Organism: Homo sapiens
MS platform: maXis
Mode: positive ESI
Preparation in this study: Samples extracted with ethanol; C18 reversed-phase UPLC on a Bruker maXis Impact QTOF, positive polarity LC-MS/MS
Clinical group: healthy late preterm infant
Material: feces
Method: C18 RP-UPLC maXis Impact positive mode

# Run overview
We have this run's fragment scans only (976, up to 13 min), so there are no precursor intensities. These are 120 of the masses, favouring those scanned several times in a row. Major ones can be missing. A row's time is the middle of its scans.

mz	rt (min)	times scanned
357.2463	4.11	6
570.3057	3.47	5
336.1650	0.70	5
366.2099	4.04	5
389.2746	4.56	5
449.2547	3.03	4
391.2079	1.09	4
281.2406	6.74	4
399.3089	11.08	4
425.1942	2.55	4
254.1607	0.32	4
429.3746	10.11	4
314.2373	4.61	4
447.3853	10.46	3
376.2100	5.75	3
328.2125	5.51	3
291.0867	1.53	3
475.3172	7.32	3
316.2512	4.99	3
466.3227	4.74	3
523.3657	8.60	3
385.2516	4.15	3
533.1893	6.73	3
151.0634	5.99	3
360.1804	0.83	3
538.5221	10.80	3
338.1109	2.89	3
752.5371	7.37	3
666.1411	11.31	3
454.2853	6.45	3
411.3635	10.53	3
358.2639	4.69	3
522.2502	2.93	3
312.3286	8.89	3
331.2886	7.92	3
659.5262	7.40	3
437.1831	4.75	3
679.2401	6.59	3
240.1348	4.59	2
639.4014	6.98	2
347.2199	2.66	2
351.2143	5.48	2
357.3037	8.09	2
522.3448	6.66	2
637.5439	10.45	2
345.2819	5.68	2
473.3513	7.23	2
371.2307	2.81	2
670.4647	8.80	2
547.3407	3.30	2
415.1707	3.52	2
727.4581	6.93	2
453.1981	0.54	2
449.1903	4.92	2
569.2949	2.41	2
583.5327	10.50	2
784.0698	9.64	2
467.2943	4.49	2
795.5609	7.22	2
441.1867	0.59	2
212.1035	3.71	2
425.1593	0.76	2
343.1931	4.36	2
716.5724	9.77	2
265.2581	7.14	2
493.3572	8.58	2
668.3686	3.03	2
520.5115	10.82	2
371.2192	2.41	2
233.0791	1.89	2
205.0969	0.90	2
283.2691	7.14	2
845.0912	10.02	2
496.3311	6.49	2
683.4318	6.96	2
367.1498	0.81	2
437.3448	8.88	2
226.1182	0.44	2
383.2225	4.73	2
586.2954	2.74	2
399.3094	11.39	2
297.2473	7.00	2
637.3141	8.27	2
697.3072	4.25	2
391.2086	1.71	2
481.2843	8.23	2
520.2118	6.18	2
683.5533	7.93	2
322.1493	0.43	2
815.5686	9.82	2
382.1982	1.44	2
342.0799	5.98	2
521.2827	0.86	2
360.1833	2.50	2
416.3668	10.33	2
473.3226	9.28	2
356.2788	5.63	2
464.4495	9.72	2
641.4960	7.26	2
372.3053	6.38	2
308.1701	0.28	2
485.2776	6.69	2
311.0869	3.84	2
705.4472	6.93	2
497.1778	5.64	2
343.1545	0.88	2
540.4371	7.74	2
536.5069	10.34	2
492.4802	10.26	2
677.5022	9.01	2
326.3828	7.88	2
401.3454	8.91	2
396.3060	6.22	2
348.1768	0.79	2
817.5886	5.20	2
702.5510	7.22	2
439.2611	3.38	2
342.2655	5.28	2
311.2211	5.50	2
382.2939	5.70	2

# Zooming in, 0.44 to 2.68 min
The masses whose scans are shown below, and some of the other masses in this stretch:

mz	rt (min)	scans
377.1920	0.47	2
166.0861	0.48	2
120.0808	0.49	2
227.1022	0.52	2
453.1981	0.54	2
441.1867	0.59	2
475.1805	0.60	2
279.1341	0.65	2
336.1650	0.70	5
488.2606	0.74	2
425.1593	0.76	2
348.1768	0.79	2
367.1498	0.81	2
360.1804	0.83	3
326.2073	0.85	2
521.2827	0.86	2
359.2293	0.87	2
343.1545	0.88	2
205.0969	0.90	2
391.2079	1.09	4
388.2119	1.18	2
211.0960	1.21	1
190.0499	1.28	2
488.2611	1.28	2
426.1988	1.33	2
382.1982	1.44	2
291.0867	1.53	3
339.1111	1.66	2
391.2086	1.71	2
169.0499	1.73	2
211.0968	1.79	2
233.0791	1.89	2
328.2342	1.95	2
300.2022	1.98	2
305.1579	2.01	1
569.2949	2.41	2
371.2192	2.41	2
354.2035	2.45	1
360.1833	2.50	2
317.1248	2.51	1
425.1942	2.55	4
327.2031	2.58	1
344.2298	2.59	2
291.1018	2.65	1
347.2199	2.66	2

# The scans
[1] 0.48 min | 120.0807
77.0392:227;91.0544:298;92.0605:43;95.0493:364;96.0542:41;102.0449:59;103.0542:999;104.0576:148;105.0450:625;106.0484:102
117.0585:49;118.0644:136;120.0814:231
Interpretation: Composition C8H10N+; not identified further. Confidence 1.00.
Peak assignments: 77.0392: C6H5+ (C2H5N lost) | 91.0544: C7H7+ (CH3N lost) | 103.0542: C8H7+ (NH3 lost) | 120.0814: C8H10N+ precursor

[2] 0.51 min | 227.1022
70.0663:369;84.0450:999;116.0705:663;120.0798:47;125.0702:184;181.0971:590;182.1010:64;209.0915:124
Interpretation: Tentatively PyroGlu-Pro, O=C1CCC(C(=O)N2CCCC2C(=O)O)N1 or a related isomer (C10H14N2O4, [M+H]+). Confidence 0.56.
Peak assignments: 70.0663: C4H8N+ | 84.0450: C4H6NO+ | 116.0705: C5H10NO2+ | 120.0798: C8H10N+ | 125.0702: C6H9N2O+ | 181.0971: C9H13N2O2+ (CH2O2 lost) | 209.0915: C10H13N2O3+ (H2O lost)

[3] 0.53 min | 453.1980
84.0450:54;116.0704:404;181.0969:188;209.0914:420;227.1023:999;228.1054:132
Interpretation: Elutes with scan 2, and together they fit one molecule, C10H14N2O4, as [M+H]+ there and [2M+H]+ here. That would make the ion C20H29N4O8+.
Peak assignments: 84.0450: C4H6NO+ | 116.0704: C5H10NO2+ | 181.0969: C9H13N2O2+ | 209.0914: C10H13N2O3+ | 227.1023: C10H15N2O4+

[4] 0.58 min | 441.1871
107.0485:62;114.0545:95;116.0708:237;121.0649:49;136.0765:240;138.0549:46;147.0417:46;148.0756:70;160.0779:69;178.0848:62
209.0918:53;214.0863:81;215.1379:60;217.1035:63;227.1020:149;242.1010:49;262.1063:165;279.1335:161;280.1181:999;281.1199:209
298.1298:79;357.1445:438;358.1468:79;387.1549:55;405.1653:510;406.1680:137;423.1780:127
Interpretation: Likely formula C20H28N2O9 ([M+H]+, ion C20H29N2O9+). Confidence 0.96.
Peak assignments: 107.0485: C7H7O+ | 114.0545: C5H8NO2+ | 116.0708: C5H10NO2+ | 121.0649: C8H9O+ | 136.0765: C8H10NO+ | 138.0549: C7H8NO2+ | 147.0417: C4H7N2O4+ | 148.0756: C9H10NO+ | 160.0779: C10H10NO+ | 209.0918: C10H13N2O3+ | 214.0863: C13H12NO2+ | 215.1379: C10H19N2O3+ | 217.1035: C17H13+ | 227.1020: C10H15N2O4+ | 242.1010: C11H16NO5+ | 262.1063: C14H16NO4+ | 279.1335: C14H19N2O4+ | 280.1181: C14H18NO5+ | 298.1298: C14H20NO6+ | 357.1445: C19H21N2O5+ | 387.1549: C20H23N2O6+ (3 H2O lost) | 405.1653: C20H25N2O7+ (2 H2O lost) | 423.1780: C20H27N2O8+ (H2O lost)
Possible structures for C20H28N2O9 [M+H]+ (probability): O=C(CNC(Cc1ccc(O)cc1)C(=O)N1CCCC1C(=O)O)C(O)C(O)C(O)CO (in silico) (0.07) | O=C(O)C1CCCN1C(=O)C(Cc1ccc(O)cc1)NCC1(O)OC(CO)C(O)C1O (in silico) (0.06) | other (0.87)

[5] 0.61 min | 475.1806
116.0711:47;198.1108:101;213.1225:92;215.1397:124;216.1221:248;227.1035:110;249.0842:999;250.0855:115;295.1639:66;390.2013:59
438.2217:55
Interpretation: Comes out with scan 2, and together they fit one molecule, C10H14N2O4, as [M+H]+ there and [2M+Na]+ here. So this ion is probably C20H28N4NaO8+.
Peak assignments: 116.0711: C5H10NO2+

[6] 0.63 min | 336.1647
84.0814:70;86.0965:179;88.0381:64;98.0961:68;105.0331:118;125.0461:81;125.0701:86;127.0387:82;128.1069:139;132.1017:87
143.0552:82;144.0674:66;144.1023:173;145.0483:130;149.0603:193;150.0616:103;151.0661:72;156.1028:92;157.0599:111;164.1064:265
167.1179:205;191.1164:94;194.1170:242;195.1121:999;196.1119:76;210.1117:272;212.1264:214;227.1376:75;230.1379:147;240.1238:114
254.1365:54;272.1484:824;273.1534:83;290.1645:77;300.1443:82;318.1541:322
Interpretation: Likely formula C14H25NO8 ([M+H]+, ion C14H26NO8+). Confidence 0.91.
Peak assignments: 84.0814: C5H10N+ | 86.0965: C5H12N+ | 88.0381: C3H6NO2+ | 98.0961: C6H12N+ | 105.0331: C7H5O+ | 125.0461: C3H9O5+ | 127.0387: C6H7O3+ | 128.1069: C7H14NO+ | 132.1017: C6H14NO2+ | 144.0674: C6H10NO3+ | 144.1023: C7H14NO2+ | 145.0483: C6H9O4+ | 149.0603: C9H9O2+ | 156.1028: C8H14NO2+ | 164.1064: C10H14NO+ | 194.1170: C11H16NO2+ | 210.1117: C11H16NO3+ | 212.1264: C11H18NO3+ | 230.1379: C11H20NO4+ | 240.1238: C12H18NO4+ | 272.1484: C13H22NO5+ (CH2O2 + H2O lost) | 300.1443: C14H22NO6+ (2 H2O lost) | 318.1541: C14H24NO7+ (H2O lost)

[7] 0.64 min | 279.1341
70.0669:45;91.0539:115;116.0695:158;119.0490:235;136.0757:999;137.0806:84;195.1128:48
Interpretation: tyrosyl-proline, NC(Cc1ccc(O)cc1)C(=O)N1CCCC1C(=O)O or a close isomer (C14H18N2O4, [M+H]+). Confidence 0.93.
Peak assignments: 70.0669: C4H8N+ | 91.0539: C7H7+ | 116.0695: C5H10NO2+ | 119.0490: C8H7O+ | 136.0757: C8H10NO+ | 195.1128: C10H15N2O2+ (C4H4O2 lost)

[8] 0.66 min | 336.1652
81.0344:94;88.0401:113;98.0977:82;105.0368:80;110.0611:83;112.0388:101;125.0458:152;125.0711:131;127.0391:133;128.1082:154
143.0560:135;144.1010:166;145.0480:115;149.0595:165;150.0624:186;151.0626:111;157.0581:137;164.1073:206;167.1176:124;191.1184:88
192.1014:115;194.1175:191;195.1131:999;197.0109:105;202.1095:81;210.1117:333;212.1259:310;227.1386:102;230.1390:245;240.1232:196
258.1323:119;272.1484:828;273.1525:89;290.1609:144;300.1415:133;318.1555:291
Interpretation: Likely formula C14H25NO8 ([M+H]+, ion C14H26NO8+). Confidence 0.94.
Peak assignments: 81.0344: C5H5O+ | 88.0401: C3H6NO2+ | 98.0977: C6H12N+ | 110.0611: C6H8NO+ | 112.0388: C5H6NO2+ | 125.0458: C3H9O5+ | 127.0391: C6H7O3+ | 128.1082: C7H14NO+ | 144.1010: C7H14NO2+ | 149.0595: C9H9O2+ | 164.1073: C10H14NO+ | 192.1014: C11H14NO2+ | 194.1175: C11H16NO2+ | 202.1095: C9H16NO4+ | 210.1117: C11H16NO3+ | 230.1390: C11H20NO4+ | 240.1232: C12H18NO4+ | 258.1323: C12H20NO5+ (C2H6O3 lost) | 272.1484: C13H22NO5+ (CH2O2 + H2O lost) | 290.1609: C13H24NO6+ (CH2O2 lost) | 300.1415: C14H22NO6+ (2 H2O lost) | 318.1555: C14H24NO7+ (H2O lost)

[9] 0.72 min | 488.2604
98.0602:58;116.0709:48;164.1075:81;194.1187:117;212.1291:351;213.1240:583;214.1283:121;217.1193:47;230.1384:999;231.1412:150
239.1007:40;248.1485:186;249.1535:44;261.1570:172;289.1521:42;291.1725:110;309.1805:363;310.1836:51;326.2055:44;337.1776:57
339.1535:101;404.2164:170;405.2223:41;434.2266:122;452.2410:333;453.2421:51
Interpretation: Likely formula C22H37N3O9 ([M+H]+, ion C22H38N3O9+). Confidence 0.94.
Peak assignments: 98.0602: C5H8NO+ | 116.0709: C5H10NO2+ | 164.1075: C10H14NO+ | 194.1187: C11H16NO2+ | 212.1291: C11H18NO3+ | 213.1240: C10H17N2O3+ | 217.1193: C9H17N2O4+ | 230.1384: C11H20NO4+ | 248.1485: C11H22NO5+ | 309.1805: C16H25N2O4+ | 337.1776: C17H25N2O5+ | 452.2410: C22H34N3O7+ (2 H2O lost)
Possible structures for C22H37N3O9 [M+H]+ (probability): CC(C)CC(NCC(=O)C(O)C(O)C(O)CO)C(=O)N1CCCC1C(=O)N1CCCC1C(=O)O (in silico) (0.10) | CCC(C)C(NCC(=O)C(O)C(O)C(O)CO)C(=O)N1CCCC1C(=O)N1CCCC1C(=O)O (in silico) (0.06) | other (0.84)

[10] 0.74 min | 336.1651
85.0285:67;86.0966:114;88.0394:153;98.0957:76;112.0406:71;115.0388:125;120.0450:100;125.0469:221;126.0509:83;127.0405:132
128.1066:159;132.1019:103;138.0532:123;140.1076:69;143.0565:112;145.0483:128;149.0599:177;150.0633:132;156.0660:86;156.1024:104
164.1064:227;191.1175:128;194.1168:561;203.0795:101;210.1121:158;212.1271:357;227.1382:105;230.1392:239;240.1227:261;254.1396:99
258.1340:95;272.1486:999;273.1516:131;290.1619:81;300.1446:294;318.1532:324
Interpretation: Likely formula C14H25NO8 ([M+H]+, ion C14H26NO8+). Confidence 0.98.
Peak assignments: 85.0285: C4H5O2+ | 86.0966: C5H12N+ | 88.0394: C3H6NO2+ | 98.0957: C6H12N+ | 112.0406: C5H6NO2+ | 115.0388: C5H7O3+ | 120.0450: C7H6NO+ | 127.0405: C6H7O3+ | 128.1066: C7H14NO+ | 132.1019: C6H14NO2+ | 140.1076: C8H14NO+ | 145.0483: C6H9O4+ | 149.0599: C9H9O2+ | 156.0660: C7H10NO3+ | 156.1024: C8H14NO2+ | 164.1064: C10H14NO+ | 194.1168: C11H16NO2+ | 210.1121: C11H16NO3+ | 212.1271: C11H18NO3+ | 230.1392: C11H20NO4+ | 240.1227: C12H18NO4+ | 254.1396: C13H20NO4+ | 258.1340: C12H20NO5+ (C2H6O3 lost) | 272.1486: C13H22NO5+ (CH2O2 + H2O lost) | 290.1619: C13H24NO6+ (CH2O2 lost) | 300.1446: C14H22NO6+ (2 H2O lost) | 318.1532: C14H24NO7+ (H2O lost)

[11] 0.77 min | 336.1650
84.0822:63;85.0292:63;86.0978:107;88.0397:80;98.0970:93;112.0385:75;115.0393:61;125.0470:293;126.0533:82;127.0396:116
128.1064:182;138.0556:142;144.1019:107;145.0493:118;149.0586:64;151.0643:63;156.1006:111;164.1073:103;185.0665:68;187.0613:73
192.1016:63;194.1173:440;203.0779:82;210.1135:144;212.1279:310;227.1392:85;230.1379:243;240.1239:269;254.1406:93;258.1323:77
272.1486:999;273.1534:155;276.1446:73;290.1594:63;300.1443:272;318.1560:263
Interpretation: Likely formula C14H25NO8 ([M+H]+, ion C14H26NO8+). Confidence 0.99. Class: Carboxylic acids and derivatives.
Peak assignments: 84.0822: C5H10N+ | 85.0292: C4H5O2+ | 86.0978: C5H12N+ | 88.0397: C3H6NO2+ | 98.0970: C6H12N+ | 112.0385: C5H6NO2+ | 115.0393: C5H7O3+ | 127.0396: C6H7O3+ | 128.1064: C7H14NO+ | 138.0556: C7H8NO2+ | 144.1019: C7H14NO2+ | 145.0493: C6H9O4+ | 149.0586: C9H9O2+ | 156.1006: C8H14NO2+ | 164.1073: C10H14NO+ | 185.0665: C5H13O7+ | 187.0613: C8H11O5+ | 192.1016: C11H14NO2+ | 194.1173: C11H16NO2+ | 210.1135: C11H16NO3+ | 212.1279: C11H18NO3+ | 230.1379: C11H20NO4+ | 240.1239: C12H18NO4+ | 254.1406: C13H20NO4+ | 258.1323: C12H20NO5+ (C2H6O3 lost) | 272.1486: C13H22NO5+ (CH2O2 + H2O lost) | 276.1446: C12H22NO6+ (C2H4O2 lost) | 290.1594: C13H24NO6+ (CH2O2 lost) | 300.1443: C14H22NO6+ (2 H2O lost) | 318.1560: C14H24NO7+ (H2O lost)

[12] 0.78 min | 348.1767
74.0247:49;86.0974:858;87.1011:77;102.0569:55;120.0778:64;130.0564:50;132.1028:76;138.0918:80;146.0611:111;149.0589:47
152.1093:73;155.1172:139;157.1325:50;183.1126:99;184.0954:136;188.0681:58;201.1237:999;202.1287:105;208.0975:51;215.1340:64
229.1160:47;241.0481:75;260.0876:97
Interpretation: Likely formula C14H25N3O7 ([M+H]+, ion C14H26N3O7+). Confidence 0.95.
Peak assignments: 74.0247: C2H4NO2+ | 86.0974: C5H12N+ | 102.0569: C4H8NO2+ | 120.0778: C3H10N3O2+ | 132.1028: C6H14NO2+ | 138.0918: C8H12NO+ | 146.0611: C9H8NO+ | 152.1093: C9H14NO+ | 155.1172: C8H15N2O+ | 157.1325: C8H17N2O+ | 183.1126: C9H15N2O2+ | 188.0681: C6H10N3O4+ | 201.1237: C9H17N2O3+ | 208.0975: C11H14NO3+ | 260.0876: C9H14N3O6+ (C5H12O lost)
Possible structures for C14H25N3O7 [M+H]+ (probability): Asp-Leu-Thr, CC(C)CC(NC(=O)C(N)CC(=O)O)C(=O)NC(C(=O)O)C(C)O (0.19) | Asp-Ile-Thr, CCC(C)C(NC(=O)C(N)CC(=O)O)C(=O)NC(C(=O)O)C(C)O (0.13) | other (0.68)

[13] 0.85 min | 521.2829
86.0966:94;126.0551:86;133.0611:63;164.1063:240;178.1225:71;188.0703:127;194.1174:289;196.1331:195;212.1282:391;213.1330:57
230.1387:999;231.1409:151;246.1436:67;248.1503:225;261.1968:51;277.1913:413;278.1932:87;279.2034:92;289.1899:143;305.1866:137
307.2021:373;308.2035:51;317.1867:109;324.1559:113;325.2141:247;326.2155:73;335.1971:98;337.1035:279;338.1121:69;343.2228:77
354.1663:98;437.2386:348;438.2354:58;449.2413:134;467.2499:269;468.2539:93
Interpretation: Likely formula C22H40N4O10 ([M+H]+, ion C22H41N4O10+). Confidence 0.91. Class: Carboxylic acids and derivatives.
Peak assignments: 86.0966: C5H12N+ | 126.0551: C6H8NO2+ | 133.0611: C4H9N2O3+ | 178.1225: C11H16NO+ | 188.0703: C11H10NO2+ | 194.1174: C11H16NO2+ | 196.1331: C11H18NO2+ | 212.1282: C11H18NO3+ | 230.1387: C11H20NO4+ | 246.1436: C10H20N3O4+ | 248.1503: C11H22NO5+ | 261.1968: C16H25N2O+ | 277.1913: C16H25N2O2+ | 279.2034: C11H27N4O4+ | 289.1899: C12H25N4O4+ | 317.1867: C13H25N4O5+ | 325.2141: C17H29N2O4+ | 335.1971: C13H27N4O6+ | 337.1035: C10H17N4O9+ | 338.1121: C12H20NO10+ | 438.2354: C19H36NO10+ (C3H5N3 lost) | 467.2499: C22H35N4O7+ (3 H2O lost)

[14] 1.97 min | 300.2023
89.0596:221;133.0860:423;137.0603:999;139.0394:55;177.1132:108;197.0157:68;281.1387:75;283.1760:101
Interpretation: Hexaethylene glycol, OCCOCCOCCOCCOCCOCCO; C12H26O7, [M+NH4]+. No standard was run. Confidence 0.93.
Peak assignments: 89.0596: C4H9O2+ from *CCOCCO | 133.0860: C6H13O3+ from *CCOCCOCCO | 137.0603: C8H9O2+ | 139.0394: C7H7O3+ | 283.1760: C12H27O7+ (NH3 lost)
Possible structures for C12H26O7 [M+NH4]+ (probability): Hexaethylene glycol, OCCOCCOCCOCCOCCOCCO (0.93) | other (0.07)

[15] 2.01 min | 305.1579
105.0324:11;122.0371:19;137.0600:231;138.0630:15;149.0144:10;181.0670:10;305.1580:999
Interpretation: Appears at about the same time as scan 14, and the two masses fit one molecule, C12H26O7, as [M+NH4]+ there and [M+Na]+ here. [M+Na]+ of C12H26O7, probably Hexaethylene glycol, OCCOCCOCCOCCOCCOCCO. Another ion of the same compound would help confirm this. Confidence 0.73.
Peak assignments: 137.0600: C8H9O2+ | 305.1580: C12H26NaO7+ precursor

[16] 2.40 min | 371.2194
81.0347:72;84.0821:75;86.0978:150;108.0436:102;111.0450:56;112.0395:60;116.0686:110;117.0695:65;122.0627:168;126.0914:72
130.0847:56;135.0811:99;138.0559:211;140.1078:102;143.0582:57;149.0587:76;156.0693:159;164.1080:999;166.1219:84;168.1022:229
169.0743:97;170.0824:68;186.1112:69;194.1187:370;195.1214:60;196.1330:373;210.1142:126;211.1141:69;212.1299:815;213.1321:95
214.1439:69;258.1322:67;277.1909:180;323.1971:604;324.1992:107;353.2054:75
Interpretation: Best ion formula, uncertain: C18H31N2O6+. Confidence 0.78.
Peak assignments: 81.0347: C5H5O+ | 84.0821: C5H10N+ | 86.0978: C5H12N+ | 108.0436: C6H6NO+ | 111.0450: C6H7O2+ | 112.0395: C5H6NO2+ | 117.0695: C9H9+ | 126.0914: C7H12NO+ | 135.0811: C9H11O+ | 138.0559: C7H8NO2+ | 140.1078: C8H14NO+ | 149.0587: C9H9O2+ | 164.1080: C10H14NO+ | 166.1219: C10H16NO+ | 168.1022: C9H14NO2+ | 170.0824: C8H12NO3+ | 186.1112: C9H16NO3+ | 194.1187: C11H16NO2+ | 196.1330: C11H18NO2+ | 210.1142: C11H16NO3+ | 211.1141: C15H15O+ | 212.1299: C11H18NO3+ | 214.1439: C11H20NO3+ | 258.1322: C12H20NO5+ | 277.1909: C16H25N2O2+ (C2H6O4 lost) | 323.1971: C17H27N2O4+ (CH4O2 lost) | 353.2054: C18H29N2O5+ (H2O lost)

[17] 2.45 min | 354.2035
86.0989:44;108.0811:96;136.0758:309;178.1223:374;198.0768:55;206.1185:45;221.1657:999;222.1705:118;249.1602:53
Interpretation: Best ion formula, uncertain: C17H28N3O5+. This scan alone may not settle the call. Confidence 0.71.
Peak assignments: 108.0811: C7H10N+ | 136.0758: C8H10NO+ | 178.1223: C11H16NO+ | 198.0768: C9H12NO4+ | 206.1185: C12H16NO2+ | 221.1657: C13H21N2O+ | 249.1602: C14H21N2O2+

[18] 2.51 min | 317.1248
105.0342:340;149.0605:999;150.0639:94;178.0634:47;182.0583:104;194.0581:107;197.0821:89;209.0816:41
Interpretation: Best ion formula, uncertain: C14H21O8+. This scan alone may not settle the call. Confidence 0.61.
Peak assignments: 105.0342: C7H5O+ | 149.0605: C9H9O2+ | 197.0821: C10H13O4+ | 209.0816: C11H13O4+

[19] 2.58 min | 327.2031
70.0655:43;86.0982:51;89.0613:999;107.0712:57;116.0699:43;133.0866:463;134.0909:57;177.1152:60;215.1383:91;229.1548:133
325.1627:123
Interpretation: [M+H]+ of C14H30O8, probably heptaethylene glycol, OCCOCCOCCOCCOCCOCCOCCO. This scan alone may not settle the call. Confidence 0.73.
Peak assignments: 89.0613: C4H9O2+ from *CCOCCO | 107.0712: C4H11O3+ from *OCCOCCO | 133.0866: C6H13O3+ from *CCOCCOCCO
Possible structures for C14H30O8 [M+H]+ (probability): heptaethylene glycol, OCCOCCOCCOCCOCCOCCOCCO (0.73) | other (0.27)

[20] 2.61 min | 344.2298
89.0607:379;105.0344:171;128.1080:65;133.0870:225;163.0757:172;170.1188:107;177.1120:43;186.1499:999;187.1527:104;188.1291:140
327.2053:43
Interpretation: Comes out with scan 19, and together they fit one molecule, C14H30O8, as [M+H]+ there and [M+NH4]+ here. That would make the ion C14H34NO8+.
Peak assignments: 89.0607: C4H9O2+ | 105.0344: C7H5O+ | 133.0870: C6H13O3+ | 163.0757: C10H11O2+ | 170.1188: C9H16NO2+ | 177.1120: C8H17O4+ | 186.1499: C10H20NO2+ | 188.1291: C9H18NO3+ | 327.2053: C14H31O8+ (NH3 lost)

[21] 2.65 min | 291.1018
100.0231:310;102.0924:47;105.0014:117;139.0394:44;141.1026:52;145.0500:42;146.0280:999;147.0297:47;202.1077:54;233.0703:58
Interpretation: Likely formula C11H18N2O5S ([M+H]+, ion C11H19N2O5S+). Confidence 0.82.
Peak assignments: 100.0231: C4H6NS+ | 102.0924: C5H12NO+ | 105.0014: C3H5O2S+ | 139.0394: C7H7O3+ | 141.1026: C7H13N2O+ | 145.0500: C6H9O4+ | 146.0280: C5H8NO2S+ | 202.1077: C9H16NO4+ (C2H3NOS lost)
Possible structures for C11H18N2O5S [M+H]+ (probability): CC(C)C(NC(=O)C1(C)NC(C(=O)O)CS1)C(=O)O (in silico) (0.17) | CC(C)C(NC(=O)C1CSCC(C(=O)O)N1)C(=O)O (in silico) (0.03) | other (0.80)

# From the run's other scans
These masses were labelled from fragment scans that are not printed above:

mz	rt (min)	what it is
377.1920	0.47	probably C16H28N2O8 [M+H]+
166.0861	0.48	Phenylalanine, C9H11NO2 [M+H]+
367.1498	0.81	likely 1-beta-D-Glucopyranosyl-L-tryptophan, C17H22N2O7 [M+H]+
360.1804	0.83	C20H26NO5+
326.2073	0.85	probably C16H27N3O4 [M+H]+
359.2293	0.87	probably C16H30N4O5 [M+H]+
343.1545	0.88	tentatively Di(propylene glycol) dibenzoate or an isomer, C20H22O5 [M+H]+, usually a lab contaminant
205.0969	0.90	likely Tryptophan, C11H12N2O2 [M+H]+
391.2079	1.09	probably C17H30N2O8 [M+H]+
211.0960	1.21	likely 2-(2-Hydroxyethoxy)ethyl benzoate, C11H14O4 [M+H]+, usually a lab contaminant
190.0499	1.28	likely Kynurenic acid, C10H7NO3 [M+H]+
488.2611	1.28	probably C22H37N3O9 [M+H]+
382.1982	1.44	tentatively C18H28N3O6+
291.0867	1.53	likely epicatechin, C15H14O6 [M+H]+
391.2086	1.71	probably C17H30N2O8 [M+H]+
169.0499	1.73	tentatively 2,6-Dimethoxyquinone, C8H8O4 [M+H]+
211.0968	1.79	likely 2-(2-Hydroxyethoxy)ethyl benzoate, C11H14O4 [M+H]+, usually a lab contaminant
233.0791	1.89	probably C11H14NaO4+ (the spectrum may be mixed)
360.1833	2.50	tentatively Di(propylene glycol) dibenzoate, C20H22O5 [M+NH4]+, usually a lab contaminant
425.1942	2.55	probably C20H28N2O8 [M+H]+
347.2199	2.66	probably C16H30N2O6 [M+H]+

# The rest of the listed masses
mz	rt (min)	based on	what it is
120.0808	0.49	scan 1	C8H10N+
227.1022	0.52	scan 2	tentatively PyroGlu-Pro or an isomer, C10H14N2O4 [M+H]+
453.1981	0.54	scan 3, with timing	probably [2M+H]+ of the molecule that gives 227.1022 (tentatively PyroGlu-Pro or an isomer)
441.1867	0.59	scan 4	probably C20H28N2O9 [M+H]+
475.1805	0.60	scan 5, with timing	probably [2M+Na]+ of the molecule that gives 227.1022 (tentatively PyroGlu-Pro or an isomer)
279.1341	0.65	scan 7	tyrosyl-proline or an isomer, C14H18N2O4 [M+H]+
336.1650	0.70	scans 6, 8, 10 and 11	probably C14H25NO8 [M+H]+
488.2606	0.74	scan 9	probably C22H37N3O9 [M+H]+
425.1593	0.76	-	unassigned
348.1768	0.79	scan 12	probably C14H25N3O7 [M+H]+
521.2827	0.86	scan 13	probably C22H40N4O10 [M+H]+
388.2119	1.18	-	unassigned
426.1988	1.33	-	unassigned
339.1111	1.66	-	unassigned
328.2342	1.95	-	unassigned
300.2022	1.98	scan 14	Hexaethylene glycol, C12H26O7 [M+NH4]+, usually a lab contaminant
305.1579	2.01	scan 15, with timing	probably [M+Na]+ of the molecule that gives 300.2022 (Hexaethylene glycol), usually a lab contaminant
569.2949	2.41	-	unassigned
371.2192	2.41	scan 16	tentatively C18H31N2O6+
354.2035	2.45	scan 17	tentatively C17H28N3O5+
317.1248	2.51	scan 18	tentatively C14H21O8+
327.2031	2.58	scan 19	likely heptaethylene glycol, C14H30O8 [M+H]+, usually a lab contaminant
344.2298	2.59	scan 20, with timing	probably [M+NH4]+ of the molecule that gives 327.2031 (likely heptaethylene glycol), usually a lab contaminant
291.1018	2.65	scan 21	probably C11H18N2O5S [M+H]+

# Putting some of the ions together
- At 0.52 min, 3 masses probably come from one molecule, tentatively PyroGlu-Pro or an isomer (C10H14N2O4): 227.1022 [M+H]+, 453.1981 [2M+H]+ and 475.1805 [2M+Na]+.
- At 1.98 min, 2 masses probably come from one molecule, Hexaethylene glycol (C12H26O7), usually a lab contaminant: 300.2022 [M+NH4]+ and 305.1579 [M+Na]+.
- At 2.58 min, 2 masses probably come from one molecule, likely heptaethylene glycol (C14H30O8), usually a lab contaminant: 327.2031 [M+H]+ and 344.2298 [M+NH4]+.